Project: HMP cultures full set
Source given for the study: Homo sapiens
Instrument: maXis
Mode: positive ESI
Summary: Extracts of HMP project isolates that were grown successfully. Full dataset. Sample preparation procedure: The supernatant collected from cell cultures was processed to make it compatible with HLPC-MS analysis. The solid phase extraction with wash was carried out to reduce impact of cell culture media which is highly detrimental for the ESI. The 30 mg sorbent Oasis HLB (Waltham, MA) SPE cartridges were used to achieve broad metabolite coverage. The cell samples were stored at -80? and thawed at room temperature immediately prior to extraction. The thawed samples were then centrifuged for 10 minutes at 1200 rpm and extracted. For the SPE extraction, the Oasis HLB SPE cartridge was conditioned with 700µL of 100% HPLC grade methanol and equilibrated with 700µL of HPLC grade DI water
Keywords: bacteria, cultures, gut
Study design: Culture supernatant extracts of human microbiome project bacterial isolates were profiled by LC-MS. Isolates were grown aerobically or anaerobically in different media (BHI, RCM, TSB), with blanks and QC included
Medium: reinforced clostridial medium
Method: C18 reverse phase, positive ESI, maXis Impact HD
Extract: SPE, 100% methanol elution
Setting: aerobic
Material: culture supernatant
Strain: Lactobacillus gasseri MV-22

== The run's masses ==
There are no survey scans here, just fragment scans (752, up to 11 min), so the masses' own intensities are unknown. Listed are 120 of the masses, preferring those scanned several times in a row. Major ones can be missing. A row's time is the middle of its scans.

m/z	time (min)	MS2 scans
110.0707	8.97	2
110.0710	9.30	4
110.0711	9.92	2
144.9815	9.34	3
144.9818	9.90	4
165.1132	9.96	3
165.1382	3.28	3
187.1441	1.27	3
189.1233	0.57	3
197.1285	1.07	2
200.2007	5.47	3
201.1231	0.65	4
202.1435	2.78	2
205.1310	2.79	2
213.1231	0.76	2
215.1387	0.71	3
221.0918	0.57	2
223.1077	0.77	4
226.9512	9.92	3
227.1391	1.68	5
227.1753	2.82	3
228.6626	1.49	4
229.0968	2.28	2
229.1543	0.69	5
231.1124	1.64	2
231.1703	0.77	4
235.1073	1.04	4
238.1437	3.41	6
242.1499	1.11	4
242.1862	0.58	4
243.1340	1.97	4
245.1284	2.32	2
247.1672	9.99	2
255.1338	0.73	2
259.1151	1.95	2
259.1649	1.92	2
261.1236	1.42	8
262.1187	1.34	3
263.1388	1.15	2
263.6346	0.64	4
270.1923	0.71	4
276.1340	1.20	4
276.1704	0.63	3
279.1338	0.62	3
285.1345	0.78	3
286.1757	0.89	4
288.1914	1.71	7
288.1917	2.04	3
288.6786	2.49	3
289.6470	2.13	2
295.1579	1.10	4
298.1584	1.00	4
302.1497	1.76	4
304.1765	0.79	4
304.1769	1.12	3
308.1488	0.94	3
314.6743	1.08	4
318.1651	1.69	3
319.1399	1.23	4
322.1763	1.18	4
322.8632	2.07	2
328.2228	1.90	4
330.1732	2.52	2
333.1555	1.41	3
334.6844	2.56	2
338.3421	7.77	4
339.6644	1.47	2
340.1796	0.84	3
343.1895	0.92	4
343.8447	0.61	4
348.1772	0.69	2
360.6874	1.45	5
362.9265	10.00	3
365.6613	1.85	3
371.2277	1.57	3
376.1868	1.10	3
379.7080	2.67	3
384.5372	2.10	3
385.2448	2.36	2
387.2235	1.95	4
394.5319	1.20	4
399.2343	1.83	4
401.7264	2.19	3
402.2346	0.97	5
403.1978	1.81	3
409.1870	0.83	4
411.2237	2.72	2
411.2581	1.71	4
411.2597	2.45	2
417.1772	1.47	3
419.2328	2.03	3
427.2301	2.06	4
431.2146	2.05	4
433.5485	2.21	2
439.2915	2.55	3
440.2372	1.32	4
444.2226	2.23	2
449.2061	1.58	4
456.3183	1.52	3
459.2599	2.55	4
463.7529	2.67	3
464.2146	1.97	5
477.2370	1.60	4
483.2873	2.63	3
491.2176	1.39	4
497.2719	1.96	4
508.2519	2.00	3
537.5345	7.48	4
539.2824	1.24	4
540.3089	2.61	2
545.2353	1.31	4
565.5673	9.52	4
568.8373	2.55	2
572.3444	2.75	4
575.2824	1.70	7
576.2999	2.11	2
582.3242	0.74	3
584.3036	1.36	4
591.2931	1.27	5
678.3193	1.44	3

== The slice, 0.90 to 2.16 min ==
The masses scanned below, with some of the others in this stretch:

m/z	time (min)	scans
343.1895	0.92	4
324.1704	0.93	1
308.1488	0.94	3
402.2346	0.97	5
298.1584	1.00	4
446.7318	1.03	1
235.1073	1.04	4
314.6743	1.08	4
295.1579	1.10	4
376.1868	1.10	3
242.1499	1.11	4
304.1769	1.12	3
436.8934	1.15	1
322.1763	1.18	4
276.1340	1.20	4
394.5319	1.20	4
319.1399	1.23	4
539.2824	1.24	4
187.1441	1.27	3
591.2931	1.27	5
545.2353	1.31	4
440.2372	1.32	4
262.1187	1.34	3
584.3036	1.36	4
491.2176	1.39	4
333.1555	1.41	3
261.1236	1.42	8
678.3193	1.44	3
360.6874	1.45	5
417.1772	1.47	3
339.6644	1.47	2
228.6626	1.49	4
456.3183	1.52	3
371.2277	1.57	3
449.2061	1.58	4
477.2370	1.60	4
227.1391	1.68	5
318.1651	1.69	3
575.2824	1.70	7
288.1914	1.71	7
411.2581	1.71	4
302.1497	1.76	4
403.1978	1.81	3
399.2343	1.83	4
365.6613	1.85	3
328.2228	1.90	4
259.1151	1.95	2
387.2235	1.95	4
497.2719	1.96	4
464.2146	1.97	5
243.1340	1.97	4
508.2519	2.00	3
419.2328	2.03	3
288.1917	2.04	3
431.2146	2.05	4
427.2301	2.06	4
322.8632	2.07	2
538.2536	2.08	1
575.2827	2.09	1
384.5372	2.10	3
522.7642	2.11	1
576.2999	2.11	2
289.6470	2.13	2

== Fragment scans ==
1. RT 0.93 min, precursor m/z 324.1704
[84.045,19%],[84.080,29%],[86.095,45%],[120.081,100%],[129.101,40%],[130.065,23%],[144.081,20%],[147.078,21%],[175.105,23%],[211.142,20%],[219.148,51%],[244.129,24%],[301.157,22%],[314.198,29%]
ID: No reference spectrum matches. Ranked ion formulas (unconfirmed): C19H22N3O2+ 0.73. The first would be C19H21N3O2 as [M+H]+. Assuming C19H22N3O2+: assigned product ions: 219.148 C13H19N2O+, 144.081 C10H10N+, 130.065 C9H8N+, 86.095 C5H12N+, 84.080 C5H10N+, 84.045 C4H6NO+.

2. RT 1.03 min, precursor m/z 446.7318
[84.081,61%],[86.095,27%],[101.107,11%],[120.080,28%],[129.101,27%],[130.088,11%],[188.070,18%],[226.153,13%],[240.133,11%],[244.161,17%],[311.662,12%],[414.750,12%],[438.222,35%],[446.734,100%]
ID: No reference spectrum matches. No confident formula. Fragments with one fitting formula: 101.107 C5H13N2+, 86.095 C5H12N+, 84.081 C5H10N+. Possible markers: 86.095 (leucine or isoleucine immonium), 84.081 (lysine or pipecolate immonium).

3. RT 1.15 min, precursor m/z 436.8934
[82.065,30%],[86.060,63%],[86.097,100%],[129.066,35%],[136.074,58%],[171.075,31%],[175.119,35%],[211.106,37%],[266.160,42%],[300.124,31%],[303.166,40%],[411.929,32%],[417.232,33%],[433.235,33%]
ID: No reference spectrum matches. No confident formula. Fragments with one fitting formula: 86.060 C4H8NO+, 82.065 C5H8N+.

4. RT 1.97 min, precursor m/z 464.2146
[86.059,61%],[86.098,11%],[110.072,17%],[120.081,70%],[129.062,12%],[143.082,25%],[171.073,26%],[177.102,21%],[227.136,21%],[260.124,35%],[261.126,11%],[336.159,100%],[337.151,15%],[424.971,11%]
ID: C21H30N5O7+; most likely C21H29N5O7 as [M+H]+. No structure assigned. Class: Carboxylic acids and derivatives. This scan alone may not settle the call.
Ranked candidates for C21H29N5O7 [M+H]+: CC(NC(=O)CNC(=O)C1CC(O)CN1C(=O)C(Cc1ccccc1)NC(=O)CN)C(=O)O (in silico), p=0.16; something else, p=0.84
Peak assignments: 86.059 C4H8NO+; 110.072 C5H8N3+; 143.082 C6H11N2O2+; 171.073 C5H9N5O2+•; 177.102 C10H13N2O+; 227.136 C6H19N4O5+; 336.159 C19H20N4O2+•

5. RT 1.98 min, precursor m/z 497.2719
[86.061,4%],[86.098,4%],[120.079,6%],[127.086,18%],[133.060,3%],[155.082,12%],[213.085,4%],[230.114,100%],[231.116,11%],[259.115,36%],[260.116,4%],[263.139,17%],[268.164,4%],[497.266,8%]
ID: [M+H]+ of C22H36N6O7; a weak lead is CCC(C)C(NC(=O)C1CCCN1C(=O)CN)C(=O)N1CCCC1C(=O)NC(CC(N)=O)C(=O)O or something close to it.
Ranked candidates for C22H36N6O7 [M+H]+: CCC(C)C(NC(=O)C1CCCN1C(=O)CN)C(=O)N1CCCC1C(=O)NC(CC(N)=O)C(=O)O, p=0.23; CCC(C)C(NC(=O)CNC(=O)C1CCCN1)C(=O)N1CCCC1C(=O)NC(CC(N)=O)C(=O)O (in silico), p=0.04; CC(C)CC(NC(=O)C1CCCN1C(=O)CN)C(=O)N1CCCC1C(=O)NC(CC(N)=O)C(=O)O (in silico), p=0.03; something else, p=0.70
Peak assignments: 86.061 C4H8NO+; 127.086 C6H11N2O+; 155.082 C7H11N2O2+; 263.139 C14H19N2O3+; 497.266 C22H37N6O7+ (precursor)

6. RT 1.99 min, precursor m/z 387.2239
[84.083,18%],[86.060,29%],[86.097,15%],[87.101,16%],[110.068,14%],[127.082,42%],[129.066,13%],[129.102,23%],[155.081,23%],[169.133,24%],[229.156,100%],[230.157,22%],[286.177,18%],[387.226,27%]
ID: Ion formula probably C17H31N4O6+.
Peak assignments: 86.060 C4H8NO+; 86.097 C5H12N+; 129.066 C5H9N2O2+; 155.081 C7H11N2O2+; 169.133 C9H17N2O+; 229.156 C14H19N3+•; 387.226 C17H31N4O6+ (precursor)

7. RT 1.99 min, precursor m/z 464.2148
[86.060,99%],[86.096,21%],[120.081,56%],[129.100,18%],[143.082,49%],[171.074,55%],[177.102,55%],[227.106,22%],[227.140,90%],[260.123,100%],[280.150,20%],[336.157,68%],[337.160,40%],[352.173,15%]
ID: C21H30N5O7+; most likely C21H29N5O7 as [M+H]+. No structure assigned. Class: Carboxylic acids and derivatives. This scan alone may not settle the call.
Ranked candidates for C21H29N5O7 [M+H]+: CC(NC(=O)CNC(=O)C1CC(O)CN1C(=O)C(Cc1ccccc1)NC(=O)CN)C(=O)O (in silico), p=0.16; something else, p=0.84
Peak assignments: 86.060 C4H8NO+; 86.096 C5H12N+; 177.102 C10H13N2O+; 227.106 C15H15O2+; 227.140 C11H19N2O3+; 260.123 C10H18N3O5+; 280.150 C10H22N3O6+

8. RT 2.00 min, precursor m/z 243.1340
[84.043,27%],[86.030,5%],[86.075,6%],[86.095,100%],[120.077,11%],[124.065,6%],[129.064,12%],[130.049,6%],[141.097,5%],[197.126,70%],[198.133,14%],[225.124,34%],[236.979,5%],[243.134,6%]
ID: C11H19N2O4+; most likely C11H18N2O4 as [M+H]+. No structure assigned.
Ranked candidates for C11H18N2O4 [M+H]+: 3-(5-butan-2-yl-3,6-dioxopiperazin-2-yl)propanoic acid, CCC(C)C1NC(=O)C(CCC(=O)O)NC1=O, p=0.07; PyroglutamylIsoleucine, CCC(C)C(NC(=O)C1CCC(=O)N1)C(=O)O, p=0.06; Pyroglutamylleucine, CC(C)CC(NC(=O)C1CCC(=O)N1)C(=O)O, p=0.05; something else, p=0.82
Peak assignments: 84.043 C4H6NO+; 86.095 C5H12N+; 129.064 C5H9N2O2+; 130.049 C5H8NO3+; 225.124 C11H17N2O3+ (H2O lost); 243.134 C11H19N2O4+ (precursor)

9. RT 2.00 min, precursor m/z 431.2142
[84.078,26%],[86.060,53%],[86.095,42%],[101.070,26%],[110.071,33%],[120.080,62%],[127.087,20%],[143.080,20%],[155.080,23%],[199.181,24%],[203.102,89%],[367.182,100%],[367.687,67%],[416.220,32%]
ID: C18H31N4O8+; most likely C18H30N4O8 as [M+H]+. No structure assigned. This scan alone may not settle the call.
Peak assignments: 86.060 C4H8NO+; 86.095 C5H12N+; 101.070 C4H9N2O+; 110.071 C5H8N3+; 127.087 C6H11N2O+; 143.080 C6H11N2O2+; 155.080 C7H11N2O2+; 199.181 C11H23N2O+; 203.102 C8H15N2O4+

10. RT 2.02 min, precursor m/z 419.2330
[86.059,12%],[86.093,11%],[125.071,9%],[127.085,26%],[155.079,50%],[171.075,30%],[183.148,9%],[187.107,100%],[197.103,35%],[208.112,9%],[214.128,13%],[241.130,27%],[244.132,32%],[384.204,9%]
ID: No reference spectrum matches. No confident formula. Fragments with one fitting formula: 86.059 C4H8NO+.

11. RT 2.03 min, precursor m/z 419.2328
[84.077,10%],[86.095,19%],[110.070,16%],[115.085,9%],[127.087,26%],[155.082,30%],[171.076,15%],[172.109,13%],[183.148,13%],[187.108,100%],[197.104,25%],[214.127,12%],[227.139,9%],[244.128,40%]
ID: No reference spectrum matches. No confident formula. Fragments with one fitting formula: 127.087 C6H11N2O+, 86.095 C5H12N+. Possible markers: 86.095 (leucine or isoleucine immonium).

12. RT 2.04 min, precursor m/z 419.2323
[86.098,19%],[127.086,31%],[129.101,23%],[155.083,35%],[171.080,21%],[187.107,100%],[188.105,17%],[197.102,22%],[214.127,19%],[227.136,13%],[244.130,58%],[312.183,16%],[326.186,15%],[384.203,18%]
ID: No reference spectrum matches. No confident formula.

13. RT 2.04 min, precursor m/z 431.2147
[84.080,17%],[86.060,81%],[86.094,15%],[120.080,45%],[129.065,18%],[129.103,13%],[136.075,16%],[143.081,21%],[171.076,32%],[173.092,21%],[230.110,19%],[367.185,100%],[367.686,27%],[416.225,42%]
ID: C18H31N4O8+; most likely C18H30N4O8 as [M+H]+. No structure assigned. This scan alone may not settle the call.
Peak assignments: 84.080 C5H10N+; 86.060 C4H8NO+; 129.065 C5H9N2O2+; 136.075 C8H10NO+; 143.081 C6H11N2O2+; 171.076 C7H11N2O3+; 173.092 C7H13N2O3+

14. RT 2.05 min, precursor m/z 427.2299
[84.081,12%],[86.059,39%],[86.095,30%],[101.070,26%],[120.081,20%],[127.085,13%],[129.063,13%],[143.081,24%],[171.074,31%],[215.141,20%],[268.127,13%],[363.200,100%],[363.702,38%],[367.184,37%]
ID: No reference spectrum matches. No confident formula. Fragments with one fitting formula: 101.070 C4H9N2O+, 86.095 C5H12N+, 86.059 C4H8NO+, 84.081 C5H10N+. Possible markers: 86.095 (leucine or isoleucine immonium).

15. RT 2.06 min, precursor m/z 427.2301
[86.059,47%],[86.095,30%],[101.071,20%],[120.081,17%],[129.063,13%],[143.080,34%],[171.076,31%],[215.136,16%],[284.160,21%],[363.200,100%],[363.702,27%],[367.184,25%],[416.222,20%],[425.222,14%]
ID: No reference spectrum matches. No confident formula. Fragments with one fitting formula: 101.071 C4H9N2O+, 86.095 C5H12N+, 86.059 C4H8NO+. Possible markers: 86.095 (leucine or isoleucine immonium).

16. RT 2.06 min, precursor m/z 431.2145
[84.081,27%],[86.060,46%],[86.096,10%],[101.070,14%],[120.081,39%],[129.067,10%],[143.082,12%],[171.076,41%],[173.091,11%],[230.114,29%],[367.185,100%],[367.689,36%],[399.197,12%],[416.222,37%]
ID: C18H31N4O8+; most likely C18H30N4O8 as [M+H]+. No structure assigned. This scan alone may not settle the call.
Ranked candidates for C18H30N4O8 [M+H]+: CC(C)CC(NC(=O)C(CC(=O)O)NC(=O)C(N)CO)C(=O)N1CCCC1C(=O)O (in silico), p=0.04; CC(C)CC(NC(=O)C(CO)NC(=O)C(N)CC(=O)O)C(=O)N1CCCC1C(=O)O (in silico), p=0.03; CCC(C)C(NC(=O)C(CO)NC(=O)C(N)CC(=O)O)C(=O)N1CCCC1C(=O)O (in silico), p=0.03; CCC(C)C(NC(=O)C(CC(=O)O)NC(=O)C(N)CO)C(=O)N1CCCC1C(=O)O (in silico), p=0.03; something else, p=0.87
Peak assignments: 84.081 C5H10N+; 86.060 C4H8NO+; 86.096 C5H12N+; 101.070 C4H9N2O+; 143.082 C6H11N2O2+; 171.076 C7H11N2O3+; 173.091 C7H13N2O3+; 230.114 C9H16N3O4+

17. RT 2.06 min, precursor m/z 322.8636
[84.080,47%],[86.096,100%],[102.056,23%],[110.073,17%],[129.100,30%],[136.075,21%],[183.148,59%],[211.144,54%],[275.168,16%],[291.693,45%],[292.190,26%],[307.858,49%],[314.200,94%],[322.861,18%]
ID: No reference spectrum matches. No confident formula. Fragments with one fitting formula: 102.056 C4H8NO2+, 86.096 C5H12N+, 84.080 C5H10N+. Possible markers: 86.096 (leucine or isoleucine immonium), 84.080 (lysine or pipecolate immonium).

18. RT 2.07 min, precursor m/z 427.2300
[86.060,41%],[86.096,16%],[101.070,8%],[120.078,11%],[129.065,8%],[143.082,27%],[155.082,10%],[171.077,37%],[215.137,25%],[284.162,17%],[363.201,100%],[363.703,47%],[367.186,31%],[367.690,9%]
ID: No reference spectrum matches. No confident formula. Fragments with one fitting formula: 101.070 C4H9N2O+, 86.096 C5H12N+, 86.060 C4H8NO+. Possible markers: 86.096 (leucine or isoleucine immonium).

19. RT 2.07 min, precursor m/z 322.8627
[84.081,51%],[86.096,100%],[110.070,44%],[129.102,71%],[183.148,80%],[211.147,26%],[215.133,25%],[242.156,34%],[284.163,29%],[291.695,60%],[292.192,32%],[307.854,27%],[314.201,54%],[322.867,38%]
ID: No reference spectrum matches. No confident formula. Fragments with one fitting formula: 86.096 C5H12N+, 84.081 C5H10N+. Possible markers: 86.096 (leucine or isoleucine immonium), 84.081 (lysine or pipecolate immonium).

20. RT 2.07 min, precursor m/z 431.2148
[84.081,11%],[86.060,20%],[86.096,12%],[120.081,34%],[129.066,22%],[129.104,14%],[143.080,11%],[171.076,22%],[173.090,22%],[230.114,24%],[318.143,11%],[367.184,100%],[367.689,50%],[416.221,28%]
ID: Ion formula probably C18H31N4O8+. This scan alone may not settle the call.

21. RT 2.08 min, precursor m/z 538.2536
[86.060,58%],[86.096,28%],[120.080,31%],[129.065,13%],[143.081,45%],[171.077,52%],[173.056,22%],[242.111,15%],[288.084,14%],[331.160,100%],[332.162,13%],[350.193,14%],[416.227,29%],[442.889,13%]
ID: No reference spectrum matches. No confident formula. Fragments with one fitting formula: 86.096 C5H12N+, 86.060 C4H8NO+. Possible markers: 86.096 (leucine or isoleucine immonium).

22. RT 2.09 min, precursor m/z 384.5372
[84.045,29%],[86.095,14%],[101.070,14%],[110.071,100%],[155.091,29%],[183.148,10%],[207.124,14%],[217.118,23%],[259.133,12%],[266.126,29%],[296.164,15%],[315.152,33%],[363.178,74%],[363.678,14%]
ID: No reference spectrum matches. No confident formula. Fragments with one fitting formula: 101.070 C4H9N2O+, 86.095 C5H12N+, 84.045 C4H6NO+. Possible markers: 84.045 (glutamate or glutamine fragment).

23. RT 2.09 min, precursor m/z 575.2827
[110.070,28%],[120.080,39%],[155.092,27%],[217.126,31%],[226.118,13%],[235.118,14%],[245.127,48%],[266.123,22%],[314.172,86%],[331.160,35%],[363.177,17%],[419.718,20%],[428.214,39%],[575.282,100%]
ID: [M+H]+ of C27H38N6O8; probably NC(=O)CCC(NC(=O)C1CCCN1C(=O)C1CCCN1C(=O)C(N)Cc1ccccc1)C(=O)NC(CO)C(=O)O or a near isomer. Class: Polypeptides.
Peak assignments: 110.070 C5H8N3+; 155.092 C6H11N4O+; 226.118 C10H16N3O3+; 245.127 C14H17N2O2+; 331.160 C13H23N4O6+; 575.282 C27H39N6O8+ (precursor)

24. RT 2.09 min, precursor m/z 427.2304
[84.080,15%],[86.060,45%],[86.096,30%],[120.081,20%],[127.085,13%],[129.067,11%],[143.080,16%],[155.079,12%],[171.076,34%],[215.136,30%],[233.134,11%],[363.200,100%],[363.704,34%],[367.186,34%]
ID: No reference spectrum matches. No confident formula. Fragments with one fitting formula: 86.096 C5H12N+, 86.060 C4H8NO+, 84.080 C5H10N+. Possible markers: 86.096 (leucine or isoleucine immonium), 84.080 (lysine or pipecolate immonium).

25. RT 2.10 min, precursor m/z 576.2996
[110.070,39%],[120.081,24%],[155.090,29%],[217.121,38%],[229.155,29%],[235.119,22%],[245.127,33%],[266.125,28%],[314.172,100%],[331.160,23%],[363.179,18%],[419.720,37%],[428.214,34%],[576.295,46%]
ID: Ion formula probably C28H42N5O8+. This scan alone may not settle the call.
Peak assignments: 110.070 C5H8N3+; 217.121 C14H17O2+; 229.155 C11H21N2O3+; 235.119 C11H15N4O2+; 245.127 C14H17N2O2+; 266.125 C11H16N5O3+; 331.160 C13H23N4O6+; 363.179 C20H27O6+; 576.295 C28H42N5O8+ (precursor)

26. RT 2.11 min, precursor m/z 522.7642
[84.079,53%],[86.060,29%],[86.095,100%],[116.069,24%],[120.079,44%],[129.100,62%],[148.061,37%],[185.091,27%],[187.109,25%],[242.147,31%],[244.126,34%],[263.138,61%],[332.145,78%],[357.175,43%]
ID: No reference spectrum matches. No confident formula. Fragments with one fitting formula: 86.095 C5H12N+, 86.060 C4H8NO+, 84.079 C5H10N+. Possible markers: 86.095 (leucine or isoleucine immonium), 84.079 (lysine or pipecolate immonium).

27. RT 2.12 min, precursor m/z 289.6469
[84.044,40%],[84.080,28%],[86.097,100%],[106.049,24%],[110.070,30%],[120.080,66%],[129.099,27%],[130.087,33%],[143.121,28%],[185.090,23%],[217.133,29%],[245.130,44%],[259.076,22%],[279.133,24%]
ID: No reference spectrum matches. No confident formula. Fragments with one fitting formula: 86.097 C5H12N+, 84.080 C5H10N+. Possible markers: 86.097 (leucine or isoleucine immonium), 84.080 (lysine or pipecolate immonium).

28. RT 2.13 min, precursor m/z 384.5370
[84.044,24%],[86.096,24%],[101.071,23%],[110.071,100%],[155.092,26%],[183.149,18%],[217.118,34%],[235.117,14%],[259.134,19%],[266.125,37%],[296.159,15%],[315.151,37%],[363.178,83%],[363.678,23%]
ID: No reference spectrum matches. No confident formula. Fragments with one fitting formula: 101.071 C4H9N2O+, 86.096 C5H12N+, 84.044 C4H6NO+. Possible markers: 86.096 (leucine or isoleucine immonium), 84.044 (glutamate or glutamine fragment).

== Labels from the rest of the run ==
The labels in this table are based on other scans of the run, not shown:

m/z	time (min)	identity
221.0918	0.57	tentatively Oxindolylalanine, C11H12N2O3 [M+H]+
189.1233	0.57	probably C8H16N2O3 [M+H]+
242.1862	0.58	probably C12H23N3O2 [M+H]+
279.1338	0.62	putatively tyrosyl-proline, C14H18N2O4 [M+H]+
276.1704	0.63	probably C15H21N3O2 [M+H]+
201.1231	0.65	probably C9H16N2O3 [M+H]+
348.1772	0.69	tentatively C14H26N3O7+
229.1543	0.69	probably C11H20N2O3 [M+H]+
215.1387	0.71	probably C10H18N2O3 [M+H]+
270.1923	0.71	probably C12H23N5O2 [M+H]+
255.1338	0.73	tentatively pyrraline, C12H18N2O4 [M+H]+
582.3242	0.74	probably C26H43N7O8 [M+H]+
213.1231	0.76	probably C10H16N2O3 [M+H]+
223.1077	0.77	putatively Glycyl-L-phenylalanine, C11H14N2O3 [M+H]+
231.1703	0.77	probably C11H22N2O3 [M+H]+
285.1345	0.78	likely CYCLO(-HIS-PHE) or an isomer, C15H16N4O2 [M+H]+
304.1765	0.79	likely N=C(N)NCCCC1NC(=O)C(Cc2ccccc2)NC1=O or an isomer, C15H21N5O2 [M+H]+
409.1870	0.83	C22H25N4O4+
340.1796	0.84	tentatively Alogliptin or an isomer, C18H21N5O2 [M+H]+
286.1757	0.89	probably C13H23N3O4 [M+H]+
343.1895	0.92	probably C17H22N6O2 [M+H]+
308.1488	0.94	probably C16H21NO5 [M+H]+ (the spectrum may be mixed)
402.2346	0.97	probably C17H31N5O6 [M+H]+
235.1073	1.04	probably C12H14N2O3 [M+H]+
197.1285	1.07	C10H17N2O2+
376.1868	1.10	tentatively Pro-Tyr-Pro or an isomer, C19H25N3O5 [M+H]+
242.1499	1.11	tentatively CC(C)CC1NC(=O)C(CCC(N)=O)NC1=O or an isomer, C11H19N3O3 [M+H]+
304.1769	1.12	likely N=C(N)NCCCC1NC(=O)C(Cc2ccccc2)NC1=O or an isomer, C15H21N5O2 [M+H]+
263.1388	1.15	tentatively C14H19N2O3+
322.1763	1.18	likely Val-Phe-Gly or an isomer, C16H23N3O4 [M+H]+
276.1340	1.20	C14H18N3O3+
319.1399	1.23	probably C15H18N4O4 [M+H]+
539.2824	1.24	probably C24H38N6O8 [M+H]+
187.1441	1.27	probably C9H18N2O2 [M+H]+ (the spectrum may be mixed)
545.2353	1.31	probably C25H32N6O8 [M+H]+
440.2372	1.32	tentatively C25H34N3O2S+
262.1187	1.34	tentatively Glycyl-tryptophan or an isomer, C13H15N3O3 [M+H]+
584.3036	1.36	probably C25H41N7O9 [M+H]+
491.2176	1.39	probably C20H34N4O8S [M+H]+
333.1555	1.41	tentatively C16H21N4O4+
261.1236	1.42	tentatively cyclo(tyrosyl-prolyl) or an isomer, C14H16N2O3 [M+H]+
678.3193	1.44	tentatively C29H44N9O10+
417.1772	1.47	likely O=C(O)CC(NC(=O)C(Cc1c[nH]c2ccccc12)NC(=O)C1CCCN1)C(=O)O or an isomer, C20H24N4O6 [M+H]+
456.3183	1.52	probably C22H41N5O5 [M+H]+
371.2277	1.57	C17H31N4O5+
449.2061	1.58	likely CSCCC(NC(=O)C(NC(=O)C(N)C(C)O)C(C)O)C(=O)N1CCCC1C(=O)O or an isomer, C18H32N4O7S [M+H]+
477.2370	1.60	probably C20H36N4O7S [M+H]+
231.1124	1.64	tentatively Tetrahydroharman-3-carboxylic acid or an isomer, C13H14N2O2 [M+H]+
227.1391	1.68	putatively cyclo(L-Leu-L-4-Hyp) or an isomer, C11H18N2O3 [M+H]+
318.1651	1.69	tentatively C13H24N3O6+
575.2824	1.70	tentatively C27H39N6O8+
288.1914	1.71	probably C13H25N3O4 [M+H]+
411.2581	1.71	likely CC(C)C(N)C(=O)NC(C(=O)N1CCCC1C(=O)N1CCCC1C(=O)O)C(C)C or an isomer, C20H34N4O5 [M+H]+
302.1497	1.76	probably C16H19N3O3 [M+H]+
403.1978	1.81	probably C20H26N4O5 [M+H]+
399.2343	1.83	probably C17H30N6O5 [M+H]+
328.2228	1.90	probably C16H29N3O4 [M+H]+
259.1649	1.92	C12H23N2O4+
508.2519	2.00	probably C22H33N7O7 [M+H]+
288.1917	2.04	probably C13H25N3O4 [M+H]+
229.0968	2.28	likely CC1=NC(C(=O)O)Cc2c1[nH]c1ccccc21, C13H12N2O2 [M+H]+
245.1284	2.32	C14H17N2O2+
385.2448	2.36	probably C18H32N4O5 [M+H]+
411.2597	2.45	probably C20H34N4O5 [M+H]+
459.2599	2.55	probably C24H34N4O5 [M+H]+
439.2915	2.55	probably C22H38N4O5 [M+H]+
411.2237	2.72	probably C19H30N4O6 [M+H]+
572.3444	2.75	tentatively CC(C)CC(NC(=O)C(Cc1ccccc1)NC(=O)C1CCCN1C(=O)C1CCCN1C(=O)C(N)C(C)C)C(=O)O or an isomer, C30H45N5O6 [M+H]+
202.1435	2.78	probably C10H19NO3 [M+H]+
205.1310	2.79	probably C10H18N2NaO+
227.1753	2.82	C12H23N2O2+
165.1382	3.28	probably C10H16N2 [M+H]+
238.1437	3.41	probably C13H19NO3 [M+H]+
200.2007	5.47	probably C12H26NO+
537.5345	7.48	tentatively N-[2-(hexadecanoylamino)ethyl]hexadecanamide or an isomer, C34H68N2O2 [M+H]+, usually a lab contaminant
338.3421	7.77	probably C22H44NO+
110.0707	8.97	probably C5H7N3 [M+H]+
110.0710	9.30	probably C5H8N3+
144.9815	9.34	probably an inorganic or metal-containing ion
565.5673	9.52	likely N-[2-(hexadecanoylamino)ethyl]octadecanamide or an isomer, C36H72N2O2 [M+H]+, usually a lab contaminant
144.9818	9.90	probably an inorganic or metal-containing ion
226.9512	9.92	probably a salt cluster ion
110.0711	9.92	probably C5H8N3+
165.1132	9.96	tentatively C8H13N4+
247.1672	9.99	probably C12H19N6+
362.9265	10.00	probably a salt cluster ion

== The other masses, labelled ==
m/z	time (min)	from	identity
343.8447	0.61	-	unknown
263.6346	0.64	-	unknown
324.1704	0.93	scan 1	unknown
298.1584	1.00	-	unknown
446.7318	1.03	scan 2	unknown
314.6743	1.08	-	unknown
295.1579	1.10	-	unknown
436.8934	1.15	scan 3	unknown
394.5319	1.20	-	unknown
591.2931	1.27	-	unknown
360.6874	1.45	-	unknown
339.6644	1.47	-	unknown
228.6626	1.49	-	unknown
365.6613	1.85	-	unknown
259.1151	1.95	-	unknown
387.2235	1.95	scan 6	tentatively C17H31N4O6+
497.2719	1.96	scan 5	tentatively CCC(C)C(NC(=O)C1CCCN1C(=O)CN)C(=O)N1CCCC1C(=O)NC(CC(N)=O)C(=O)O or an isomer, C22H36N6O7 [M+H]+
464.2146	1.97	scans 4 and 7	probably C21H29N5O7 [M+H]+
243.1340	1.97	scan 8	probably C11H18N2O4 [M+H]+
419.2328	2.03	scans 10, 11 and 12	unknown
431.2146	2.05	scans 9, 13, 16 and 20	probably C18H30N4O8 [M+H]+
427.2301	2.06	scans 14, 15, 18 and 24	unknown
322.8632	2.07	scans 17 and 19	unknown
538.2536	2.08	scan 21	unknown
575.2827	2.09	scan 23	likely NC(=O)CCC(NC(=O)C1CCCN1C(=O)C1CCCN1C(=O)C(N)Cc1ccccc1)C(=O)NC(CO)C(=O)O or an isomer, C27H38N6O8 [M+H]+
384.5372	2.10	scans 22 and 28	unknown
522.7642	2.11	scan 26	unknown
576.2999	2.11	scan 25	tentatively C28H42N5O8+
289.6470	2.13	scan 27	unknown
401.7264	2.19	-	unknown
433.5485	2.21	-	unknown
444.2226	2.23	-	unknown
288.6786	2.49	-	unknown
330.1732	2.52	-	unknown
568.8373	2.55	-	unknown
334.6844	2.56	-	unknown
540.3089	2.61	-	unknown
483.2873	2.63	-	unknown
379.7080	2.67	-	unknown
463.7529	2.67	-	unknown